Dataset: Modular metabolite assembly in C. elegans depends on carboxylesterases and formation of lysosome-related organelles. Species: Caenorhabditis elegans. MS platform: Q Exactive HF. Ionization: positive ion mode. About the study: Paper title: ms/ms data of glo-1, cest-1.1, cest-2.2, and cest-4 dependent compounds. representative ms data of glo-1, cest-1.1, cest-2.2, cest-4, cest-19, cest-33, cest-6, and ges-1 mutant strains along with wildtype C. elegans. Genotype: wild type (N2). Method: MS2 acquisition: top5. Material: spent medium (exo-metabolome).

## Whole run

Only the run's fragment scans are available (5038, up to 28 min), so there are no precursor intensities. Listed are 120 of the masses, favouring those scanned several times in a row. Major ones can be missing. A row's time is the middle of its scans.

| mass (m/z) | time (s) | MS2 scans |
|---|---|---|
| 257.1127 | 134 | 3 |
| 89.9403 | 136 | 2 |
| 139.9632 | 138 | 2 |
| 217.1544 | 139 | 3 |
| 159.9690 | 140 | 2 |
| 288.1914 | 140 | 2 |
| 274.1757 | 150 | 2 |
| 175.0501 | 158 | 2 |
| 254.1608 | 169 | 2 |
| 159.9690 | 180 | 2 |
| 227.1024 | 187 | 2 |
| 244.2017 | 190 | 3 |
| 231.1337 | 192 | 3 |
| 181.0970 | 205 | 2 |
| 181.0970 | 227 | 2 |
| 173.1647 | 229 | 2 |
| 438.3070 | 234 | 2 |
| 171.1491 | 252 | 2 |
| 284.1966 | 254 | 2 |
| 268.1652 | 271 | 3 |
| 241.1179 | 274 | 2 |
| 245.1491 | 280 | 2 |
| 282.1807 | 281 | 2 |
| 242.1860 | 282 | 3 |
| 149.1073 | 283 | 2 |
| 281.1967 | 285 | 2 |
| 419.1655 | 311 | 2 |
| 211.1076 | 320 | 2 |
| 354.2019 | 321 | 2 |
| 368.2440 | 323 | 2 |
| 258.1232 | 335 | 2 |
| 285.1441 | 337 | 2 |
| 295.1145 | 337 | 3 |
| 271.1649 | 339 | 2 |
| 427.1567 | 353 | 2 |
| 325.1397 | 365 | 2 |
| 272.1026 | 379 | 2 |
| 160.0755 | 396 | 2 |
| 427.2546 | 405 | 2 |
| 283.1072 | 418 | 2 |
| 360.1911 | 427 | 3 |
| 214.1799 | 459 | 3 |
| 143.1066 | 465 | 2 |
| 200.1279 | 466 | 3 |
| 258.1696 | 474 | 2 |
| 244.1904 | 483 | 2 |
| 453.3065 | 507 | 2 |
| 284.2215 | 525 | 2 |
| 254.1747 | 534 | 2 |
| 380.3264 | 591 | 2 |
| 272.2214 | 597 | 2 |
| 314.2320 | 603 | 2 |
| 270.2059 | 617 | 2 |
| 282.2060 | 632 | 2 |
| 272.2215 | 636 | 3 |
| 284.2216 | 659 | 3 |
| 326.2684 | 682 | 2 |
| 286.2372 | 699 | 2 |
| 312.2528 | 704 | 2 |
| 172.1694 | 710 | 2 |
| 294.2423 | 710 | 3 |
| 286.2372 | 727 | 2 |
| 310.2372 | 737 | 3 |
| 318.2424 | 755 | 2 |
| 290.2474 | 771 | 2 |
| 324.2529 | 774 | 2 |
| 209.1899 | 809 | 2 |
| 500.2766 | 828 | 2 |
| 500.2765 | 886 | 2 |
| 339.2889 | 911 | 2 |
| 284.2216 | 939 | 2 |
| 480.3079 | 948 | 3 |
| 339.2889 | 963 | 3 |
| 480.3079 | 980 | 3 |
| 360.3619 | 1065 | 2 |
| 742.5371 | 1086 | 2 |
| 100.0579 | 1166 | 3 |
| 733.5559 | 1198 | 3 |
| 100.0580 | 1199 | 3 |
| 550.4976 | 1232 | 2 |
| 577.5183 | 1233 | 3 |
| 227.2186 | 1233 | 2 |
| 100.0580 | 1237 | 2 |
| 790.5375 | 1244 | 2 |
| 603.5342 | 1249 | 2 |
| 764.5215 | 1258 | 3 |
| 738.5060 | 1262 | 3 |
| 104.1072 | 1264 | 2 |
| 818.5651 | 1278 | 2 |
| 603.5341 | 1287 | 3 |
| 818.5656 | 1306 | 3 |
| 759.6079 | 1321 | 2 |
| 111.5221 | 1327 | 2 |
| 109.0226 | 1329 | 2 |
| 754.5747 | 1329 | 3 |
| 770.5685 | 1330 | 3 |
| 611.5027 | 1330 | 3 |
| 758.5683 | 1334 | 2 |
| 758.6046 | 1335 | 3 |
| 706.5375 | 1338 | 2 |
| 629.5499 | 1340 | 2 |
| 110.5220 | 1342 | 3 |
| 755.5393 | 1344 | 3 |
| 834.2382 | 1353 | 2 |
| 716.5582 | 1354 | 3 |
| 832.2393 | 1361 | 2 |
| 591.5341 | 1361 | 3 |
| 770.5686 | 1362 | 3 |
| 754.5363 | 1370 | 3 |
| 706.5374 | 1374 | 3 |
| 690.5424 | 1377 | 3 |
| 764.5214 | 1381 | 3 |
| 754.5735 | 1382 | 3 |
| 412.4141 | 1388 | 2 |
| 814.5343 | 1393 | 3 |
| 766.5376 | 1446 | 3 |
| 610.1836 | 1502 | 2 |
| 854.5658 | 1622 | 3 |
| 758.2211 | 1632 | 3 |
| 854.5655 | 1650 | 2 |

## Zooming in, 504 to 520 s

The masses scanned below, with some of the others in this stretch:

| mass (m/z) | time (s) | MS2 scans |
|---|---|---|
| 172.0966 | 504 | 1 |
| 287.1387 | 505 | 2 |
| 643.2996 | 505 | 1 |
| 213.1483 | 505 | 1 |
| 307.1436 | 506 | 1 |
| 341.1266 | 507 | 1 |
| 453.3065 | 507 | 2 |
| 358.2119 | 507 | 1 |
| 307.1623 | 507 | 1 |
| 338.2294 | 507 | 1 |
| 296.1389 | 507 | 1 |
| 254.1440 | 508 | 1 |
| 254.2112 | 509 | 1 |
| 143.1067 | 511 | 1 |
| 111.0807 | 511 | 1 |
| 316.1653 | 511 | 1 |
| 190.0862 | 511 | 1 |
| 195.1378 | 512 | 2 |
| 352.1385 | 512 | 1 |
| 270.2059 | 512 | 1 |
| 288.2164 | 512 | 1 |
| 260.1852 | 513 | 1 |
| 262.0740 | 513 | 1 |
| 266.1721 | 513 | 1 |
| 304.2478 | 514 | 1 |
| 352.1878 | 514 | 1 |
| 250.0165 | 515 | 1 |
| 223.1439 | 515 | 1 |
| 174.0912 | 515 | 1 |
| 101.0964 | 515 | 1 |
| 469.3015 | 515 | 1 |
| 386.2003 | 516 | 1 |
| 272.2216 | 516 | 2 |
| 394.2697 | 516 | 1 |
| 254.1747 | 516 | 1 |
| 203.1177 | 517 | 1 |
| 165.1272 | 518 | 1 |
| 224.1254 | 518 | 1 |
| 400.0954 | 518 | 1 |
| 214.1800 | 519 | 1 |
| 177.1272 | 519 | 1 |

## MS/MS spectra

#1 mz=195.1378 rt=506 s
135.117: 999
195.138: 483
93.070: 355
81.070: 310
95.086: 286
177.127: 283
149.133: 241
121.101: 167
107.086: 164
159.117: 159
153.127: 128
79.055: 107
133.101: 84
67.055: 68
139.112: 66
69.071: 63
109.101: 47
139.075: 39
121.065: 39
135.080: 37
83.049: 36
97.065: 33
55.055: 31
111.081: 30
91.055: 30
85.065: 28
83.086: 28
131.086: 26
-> Composition C12H19O2+; not identified further.
Peaks:
67.055: C5H7+
69.071: C5H9+
79.055: C6H7+
81.070: C6H9+
93.070: C7H9+
95.086: C7H11+
107.086: C8H11+ (C4H8O2 lost)
109.101: C8H13+ (C4H6O2 lost)
121.101: C9H13+ (C3H6O2 lost)
133.101: C10H13+ (C2H6O2 lost)
135.117: C10H15+ (C2H4O2 lost)
139.112: C9H15O+ (C3H4O lost)
149.133: C11H17+ (CH2O2 lost)
153.127: C10H17O+ (C2H2O lost)
159.117: C12H15+ (2 H2O lost)
177.127: C12H17O+ (H2O lost)
195.138: C12H19O2+ precursor

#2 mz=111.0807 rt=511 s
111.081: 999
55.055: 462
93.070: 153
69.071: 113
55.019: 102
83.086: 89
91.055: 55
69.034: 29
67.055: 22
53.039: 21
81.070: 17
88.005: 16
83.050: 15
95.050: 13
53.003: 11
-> Composition C7H11O+; not identified further.
Candidates for C7H12O2 [M+H-H2O]+, with the chance of each:
0.13 2-heptenoic acid, CCCCC=CC(=O)O
0.06 5-propyloxolan-2-one, CCCC1CCC(=O)O1
0.81 other
Peaks:
53.039: C4H5+ (C3H6O lost)
55.019: C3H3O+ (C4H8 lost)
55.055: C4H7+ (C3H4O lost)
67.055: C5H7+ (C2H4O lost)
69.034: C4H5O+ (C3H6 lost)
69.071: C5H9+ (C2H2O lost)
83.086: C6H11+ (CO lost)
93.070: C7H9+ (H2O lost)
111.081: C7H11O+ precursor

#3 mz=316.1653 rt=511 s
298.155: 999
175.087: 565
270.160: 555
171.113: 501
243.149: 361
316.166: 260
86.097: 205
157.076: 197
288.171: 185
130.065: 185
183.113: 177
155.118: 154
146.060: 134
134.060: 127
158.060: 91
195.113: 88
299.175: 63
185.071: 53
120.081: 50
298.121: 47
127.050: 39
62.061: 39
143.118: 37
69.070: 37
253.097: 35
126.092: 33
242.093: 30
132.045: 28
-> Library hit: N1c2ccccc2C2(O)CC3C(=O)NC(CC(C)C)C(=O)N3C12; C17H21N3O3; [M+H]+. A positional isomer or stereoisomer could give the same spectrum.
Peaks:
86.097: C5H12N+
120.081: C8H10N+
126.092: C7H12NO+
130.065: C9H8N+
132.045: C8H6NO+
134.060: C8H8NO+
143.118: C7H15N2O+
146.060: C9H8NO+
155.118: C8H15N2O+
157.076: C10H9N2+
158.060: C10H8NO+
171.113: C8H15N2O2+
175.087: C10H11N2O+
183.113: C9H15N2O2+
185.071: C11H9N2O+
195.113: C10H15N2O2+
243.149: C15H19N2O+ (C2H3NO2 lost)
270.160: C16H20N3O+ (CH2O2 lost)
288.171: C16H22N3O2+ (CO lost)
298.155: C17H20N3O2+ (H2O lost)
316.166: C17H22N3O3+ precursor

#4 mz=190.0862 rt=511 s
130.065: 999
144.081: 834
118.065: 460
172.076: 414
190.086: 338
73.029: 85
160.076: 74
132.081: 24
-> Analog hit: Indolelactic acid | O=C(O)C(O)Cc1c[nH]c2ccccc12 | [M+H]+ | delta -15.9949 | -O. 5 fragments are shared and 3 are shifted. Formula C11H11NO2, [M+H]+. Treat the relationship as a lead only.
Peaks:
118.065: C8H8N+ (C3H4O2 lost)
130.065: C9H8N+ (C2H4O2 lost)
132.081: C9H10N+ (C2H2O2 lost)
144.081: C10H10N+ (CH2O2 lost)
160.076: C10H10NO+ (CH2O lost)
172.076: C11H10NO+ (H2O lost)
190.086: C11H12NO2+ precursor

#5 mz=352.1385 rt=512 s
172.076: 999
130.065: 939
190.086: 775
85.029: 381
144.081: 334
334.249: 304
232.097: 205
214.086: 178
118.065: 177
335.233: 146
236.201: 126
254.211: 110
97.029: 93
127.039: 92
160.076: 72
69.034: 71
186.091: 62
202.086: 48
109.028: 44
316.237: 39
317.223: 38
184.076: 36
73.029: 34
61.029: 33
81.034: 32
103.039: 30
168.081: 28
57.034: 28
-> C17H22NO7+; most likely C17H21NO7 as [M+H]+. No structure assigned. Likely class: Nucleoside and nucleotide analogues.
Candidates for C17H21NO7 [M+H]+, with the chance of each:
0.07 O=C(CO)Cc1cn(C2OC(CO)C(O)C(O)C2O)c2ccccc12 (in silico)
0.07 methyl 1-(1-b-Glucopyranosyl)-1H-indole-3-acetate, COC(=O)Cc1cn(C2OC(CO)C(O)C(O)C2O)c2ccccc12
0.06 O=C(O)CCc1cn(C2OC(CO)C(O)C(O)C2O)c2ccccc12 (in silico)
0.80 other
Peaks:
69.034: C4H5O+
85.029: C4H5O2+
97.029: C5H5O2+
109.028: C6H5O2+
118.065: C8H8N+
127.039: C6H7O3+
130.065: C9H8N+
144.081: C10H10N+
160.076: C10H10NO+
172.076: C11H10NO+
186.091: C12H12NO+
190.086: C11H12NO2+
202.086: C12H12NO2+
214.086: C13H12NO2+
232.097: C13H14NO3+

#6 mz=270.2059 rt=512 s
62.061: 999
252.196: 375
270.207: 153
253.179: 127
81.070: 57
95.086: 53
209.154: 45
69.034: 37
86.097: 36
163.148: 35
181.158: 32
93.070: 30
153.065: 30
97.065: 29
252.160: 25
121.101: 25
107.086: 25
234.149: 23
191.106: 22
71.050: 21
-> Tentatively the lipid NAE 13:2;O (C15H27NO3, [M+H]+).
Peaks:
62.061: C2H8NO+
81.070: C6H9+
95.086: C7H11+
209.154: C13H21O2+ (C2H7NO lost)
252.196: C15H26NO2+ (H2O lost)
270.207: C15H28NO3+ precursor

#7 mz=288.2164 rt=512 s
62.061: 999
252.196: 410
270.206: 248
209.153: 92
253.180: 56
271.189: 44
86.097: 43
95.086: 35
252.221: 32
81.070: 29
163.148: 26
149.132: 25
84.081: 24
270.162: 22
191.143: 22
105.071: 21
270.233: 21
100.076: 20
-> Composition C15H30NO4+; not identified further.
Peaks:
62.061: C2H8NO+
86.097: C5H12N+
252.196: C15H26NO2+ (2 H2O lost)
253.180: C15H25O3+ (H2O + NH3 lost)

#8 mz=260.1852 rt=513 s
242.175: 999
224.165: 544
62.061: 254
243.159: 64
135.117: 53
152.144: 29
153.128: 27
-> Composition C13H26NO4+; not identified further.
Peaks:
62.061: C2H8NO+
135.117: C10H15+
224.165: C13H22NO2+ (2 H2O lost)
242.175: C13H24NO3+ (H2O lost)

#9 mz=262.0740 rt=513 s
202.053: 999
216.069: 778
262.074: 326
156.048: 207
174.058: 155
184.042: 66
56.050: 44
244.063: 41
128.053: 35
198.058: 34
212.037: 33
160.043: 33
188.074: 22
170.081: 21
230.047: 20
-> C10H16NO5S+; most likely C10H15NO5S as [M+H]+. No structure assigned. Likely class: Carboxylic acids and derivatives.
Peaks:
56.050: C3H6N+
156.048: C7H10NOS+
174.058: C7H12NO2S+ (C3H4O3 lost)
184.042: C8H10NO2S+ (C2H6O3 lost)
202.053: C8H12NO3S+ (C2H4O2 lost)
216.069: C9H14NO3S+ (CH2O2 lost)
262.074: C10H16NO5S+ precursor

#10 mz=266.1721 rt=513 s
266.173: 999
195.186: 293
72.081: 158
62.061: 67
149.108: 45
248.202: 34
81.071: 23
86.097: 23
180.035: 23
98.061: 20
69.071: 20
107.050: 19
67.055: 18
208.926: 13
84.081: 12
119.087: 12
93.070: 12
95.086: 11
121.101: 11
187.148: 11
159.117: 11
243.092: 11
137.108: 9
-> Composition C13H25NNaO3+; not identified further. This ion alone may not settle the call.

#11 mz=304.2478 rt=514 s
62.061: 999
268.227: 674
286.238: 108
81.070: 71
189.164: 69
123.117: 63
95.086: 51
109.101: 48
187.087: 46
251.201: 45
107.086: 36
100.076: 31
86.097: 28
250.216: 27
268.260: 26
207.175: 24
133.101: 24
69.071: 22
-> C16H34NO4+; most likely C16H33NO4 as [M+H]+. No structure assigned.
Peaks:
62.061: C2H8NO+
81.070: C6H9+
95.086: C7H11+
109.101: C8H13+
123.117: C9H15+
189.164: C14H21+
251.201: C16H27O2+ (2 H2O + NH3 lost)
268.227: C16H30NO2+ (2 H2O lost)
286.238: C16H32NO3+ (H2O lost)

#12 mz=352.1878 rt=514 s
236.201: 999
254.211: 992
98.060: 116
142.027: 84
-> Best ion formula, uncertain: C15H31NO6P+.
Peaks:
98.060: C5H8NO+
142.027: C2H9NO4P+
254.211: C15H28NO2+ (H3PO4 lost)

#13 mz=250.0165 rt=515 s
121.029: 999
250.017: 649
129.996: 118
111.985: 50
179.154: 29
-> C11H8NO4S+; most likely C11H7NO4S as [M+H]+. No structure assigned.
Candidates for C11H7NO4S [M+H]+, with the chance of each:
0.08 O=C(O)c1csc(C(=O)c2ccc(O)cc2)n1 (in silico)
0.04 O=C(O)c1csc(C(=O)c2ccccc2O)n1 (in silico)
0.88 other
Peaks:
111.985: C4H2NOS+
121.029: C7H5O2+
129.996: C4H4NO2S+
250.017: C11H8NO4S+ precursor

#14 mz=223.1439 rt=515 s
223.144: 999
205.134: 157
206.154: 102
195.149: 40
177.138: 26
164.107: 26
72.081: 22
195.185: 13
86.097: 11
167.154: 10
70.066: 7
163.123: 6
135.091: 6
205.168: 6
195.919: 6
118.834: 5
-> Composition C12H19N2O2+; not identified further.
Peaks:
70.066: C4H8N+
72.081: C4H10N+
86.097: C5H12N+
164.107: C10H14NO+ (C2H5NO lost)
167.154: C10H19N2+ (C2O2 lost)
195.149: C11H19N2O+ (CO lost)
205.134: C12H17N2O+ (H2O lost)
223.144: C12H19N2O2+ precursor

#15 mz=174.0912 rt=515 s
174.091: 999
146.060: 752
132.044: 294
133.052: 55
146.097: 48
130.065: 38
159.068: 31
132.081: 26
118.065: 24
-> Composition C11H12NO+; not identified further.
Candidates for C11H13NO2 [M+H-H2O]+, with the chance of each:
0.08 3-hydroxy-3-propyl-1H-indol-2-one, CCCC1(O)C(=O)Nc2ccccc21
0.04 3-(2-hydroxypropyl)-1H-indol-5-ol, CC(O)Cc1c[nH]c2ccc(O)cc12
0.88 other
Peaks:
130.065: C9H8N+ (C2H4O lost)
132.044: C8H6NO+ (C3H6 lost)
146.060: C9H8NO+ (C2H4 lost)
146.097: C10H12N+ (CO lost)
174.091: C11H12NO+ precursor

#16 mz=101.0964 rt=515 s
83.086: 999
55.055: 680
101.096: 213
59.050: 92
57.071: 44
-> C6H13O+; most likely C6H12O as [M+H]+. No structure assigned.
Peaks:
55.055: C4H7+ (C2H6O lost)
57.071: C4H9+ (C2H4O lost)
59.050: C3H7O+ (C3H6 lost)
83.086: C6H11+ (H2O lost)
101.096: C6H13O+ precursor

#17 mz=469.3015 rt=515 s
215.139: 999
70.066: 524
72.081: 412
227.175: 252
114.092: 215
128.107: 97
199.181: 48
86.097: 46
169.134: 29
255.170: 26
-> Composition C23H41N4O6+; not identified further.
Peaks:
70.066: C4H8N+
72.081: C4H10N+
86.097: C5H12N+
114.092: C6H12NO+
128.107: C7H14NO+
199.181: C11H23N2O+
215.139: C10H19N2O3+
227.175: C12H23N2O2+

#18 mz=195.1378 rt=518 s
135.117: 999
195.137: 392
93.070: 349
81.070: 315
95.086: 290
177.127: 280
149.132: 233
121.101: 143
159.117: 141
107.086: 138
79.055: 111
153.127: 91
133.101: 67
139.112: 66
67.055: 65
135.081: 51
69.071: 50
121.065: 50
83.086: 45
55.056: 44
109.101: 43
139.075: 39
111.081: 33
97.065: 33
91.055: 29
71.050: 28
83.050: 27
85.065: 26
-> Composition C12H19O2+; not identified further.
Peaks:
79.055: C6H7+
81.070: C6H9+
83.086: C6H11+
93.070: C7H9+
95.086: C7H11+
107.086: C8H11+ (C4H8O2 lost)
109.101: C8H13+ (C4H6O2 lost)
121.065: C8H9O+ (C4H10O lost)
121.101: C9H13+ (C3H6O2 lost)
133.101: C10H13+ (C2H6O2 lost)
135.081: C9H11O+ (C3H8O lost)
135.117: C10H15+ (C2H4O2 lost)
139.112: C9H15O+ (C3H4O lost)
149.132: C11H17+ (CH2O2 lost)
153.127: C10H17O+ (C2H2O lost)
159.117: C12H15+ (2 H2O lost)
177.127: C12H17O+ (H2O lost)
195.137: C12H19O2+ precursor

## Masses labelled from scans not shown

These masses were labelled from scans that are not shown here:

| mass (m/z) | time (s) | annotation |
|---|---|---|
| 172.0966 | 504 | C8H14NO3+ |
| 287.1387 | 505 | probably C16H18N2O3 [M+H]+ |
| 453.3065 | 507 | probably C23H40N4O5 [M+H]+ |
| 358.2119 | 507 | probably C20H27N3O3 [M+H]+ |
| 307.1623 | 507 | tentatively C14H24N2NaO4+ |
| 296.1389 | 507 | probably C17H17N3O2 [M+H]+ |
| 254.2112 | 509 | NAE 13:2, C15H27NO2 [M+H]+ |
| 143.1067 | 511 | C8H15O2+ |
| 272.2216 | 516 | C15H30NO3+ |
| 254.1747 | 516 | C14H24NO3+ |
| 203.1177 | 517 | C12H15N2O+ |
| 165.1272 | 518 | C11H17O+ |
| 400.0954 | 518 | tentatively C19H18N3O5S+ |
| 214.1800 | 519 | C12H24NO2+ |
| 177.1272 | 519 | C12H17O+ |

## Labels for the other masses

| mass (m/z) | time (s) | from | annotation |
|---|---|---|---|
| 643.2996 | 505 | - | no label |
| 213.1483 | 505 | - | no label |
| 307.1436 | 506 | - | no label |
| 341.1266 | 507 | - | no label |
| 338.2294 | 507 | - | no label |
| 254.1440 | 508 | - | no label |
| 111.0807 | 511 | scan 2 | C7H11O+ |
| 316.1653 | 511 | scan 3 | putatively CC(C)CC1NC(=O)C2CC3(O)c4ccccc4NC3N2C1=O or an isomer, C17H21N3O3 [M+H]+ |
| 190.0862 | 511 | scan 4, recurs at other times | probably C11H11NO2 [M+H]+ (perhaps background, or a peak's tail) |
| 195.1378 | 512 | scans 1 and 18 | C12H19O2+ |
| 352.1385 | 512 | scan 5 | probably C17H21NO7 [M+H]+ |
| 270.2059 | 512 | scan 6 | tentatively NAE 13:2;O, C15H27NO3 [M+H]+ |
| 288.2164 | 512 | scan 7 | C15H30NO4+ |
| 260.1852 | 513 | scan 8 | C13H26NO4+ |
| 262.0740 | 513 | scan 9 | probably C10H15NO5S [M+H]+ |
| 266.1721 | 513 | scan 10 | probably C13H25NNaO3+ |
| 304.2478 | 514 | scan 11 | probably C16H33NO4 [M+H]+ |
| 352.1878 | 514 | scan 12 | tentatively C15H31NO6P+ |
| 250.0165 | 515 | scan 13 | probably C11H7NO4S [M+H]+ |
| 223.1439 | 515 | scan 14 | C12H19N2O2+ |
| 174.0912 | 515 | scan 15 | C11H12NO+ |
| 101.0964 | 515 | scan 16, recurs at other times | probably C6H12O [M+H]+ (perhaps background, or a peak's tail) |
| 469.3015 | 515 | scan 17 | C23H41N4O6+ |
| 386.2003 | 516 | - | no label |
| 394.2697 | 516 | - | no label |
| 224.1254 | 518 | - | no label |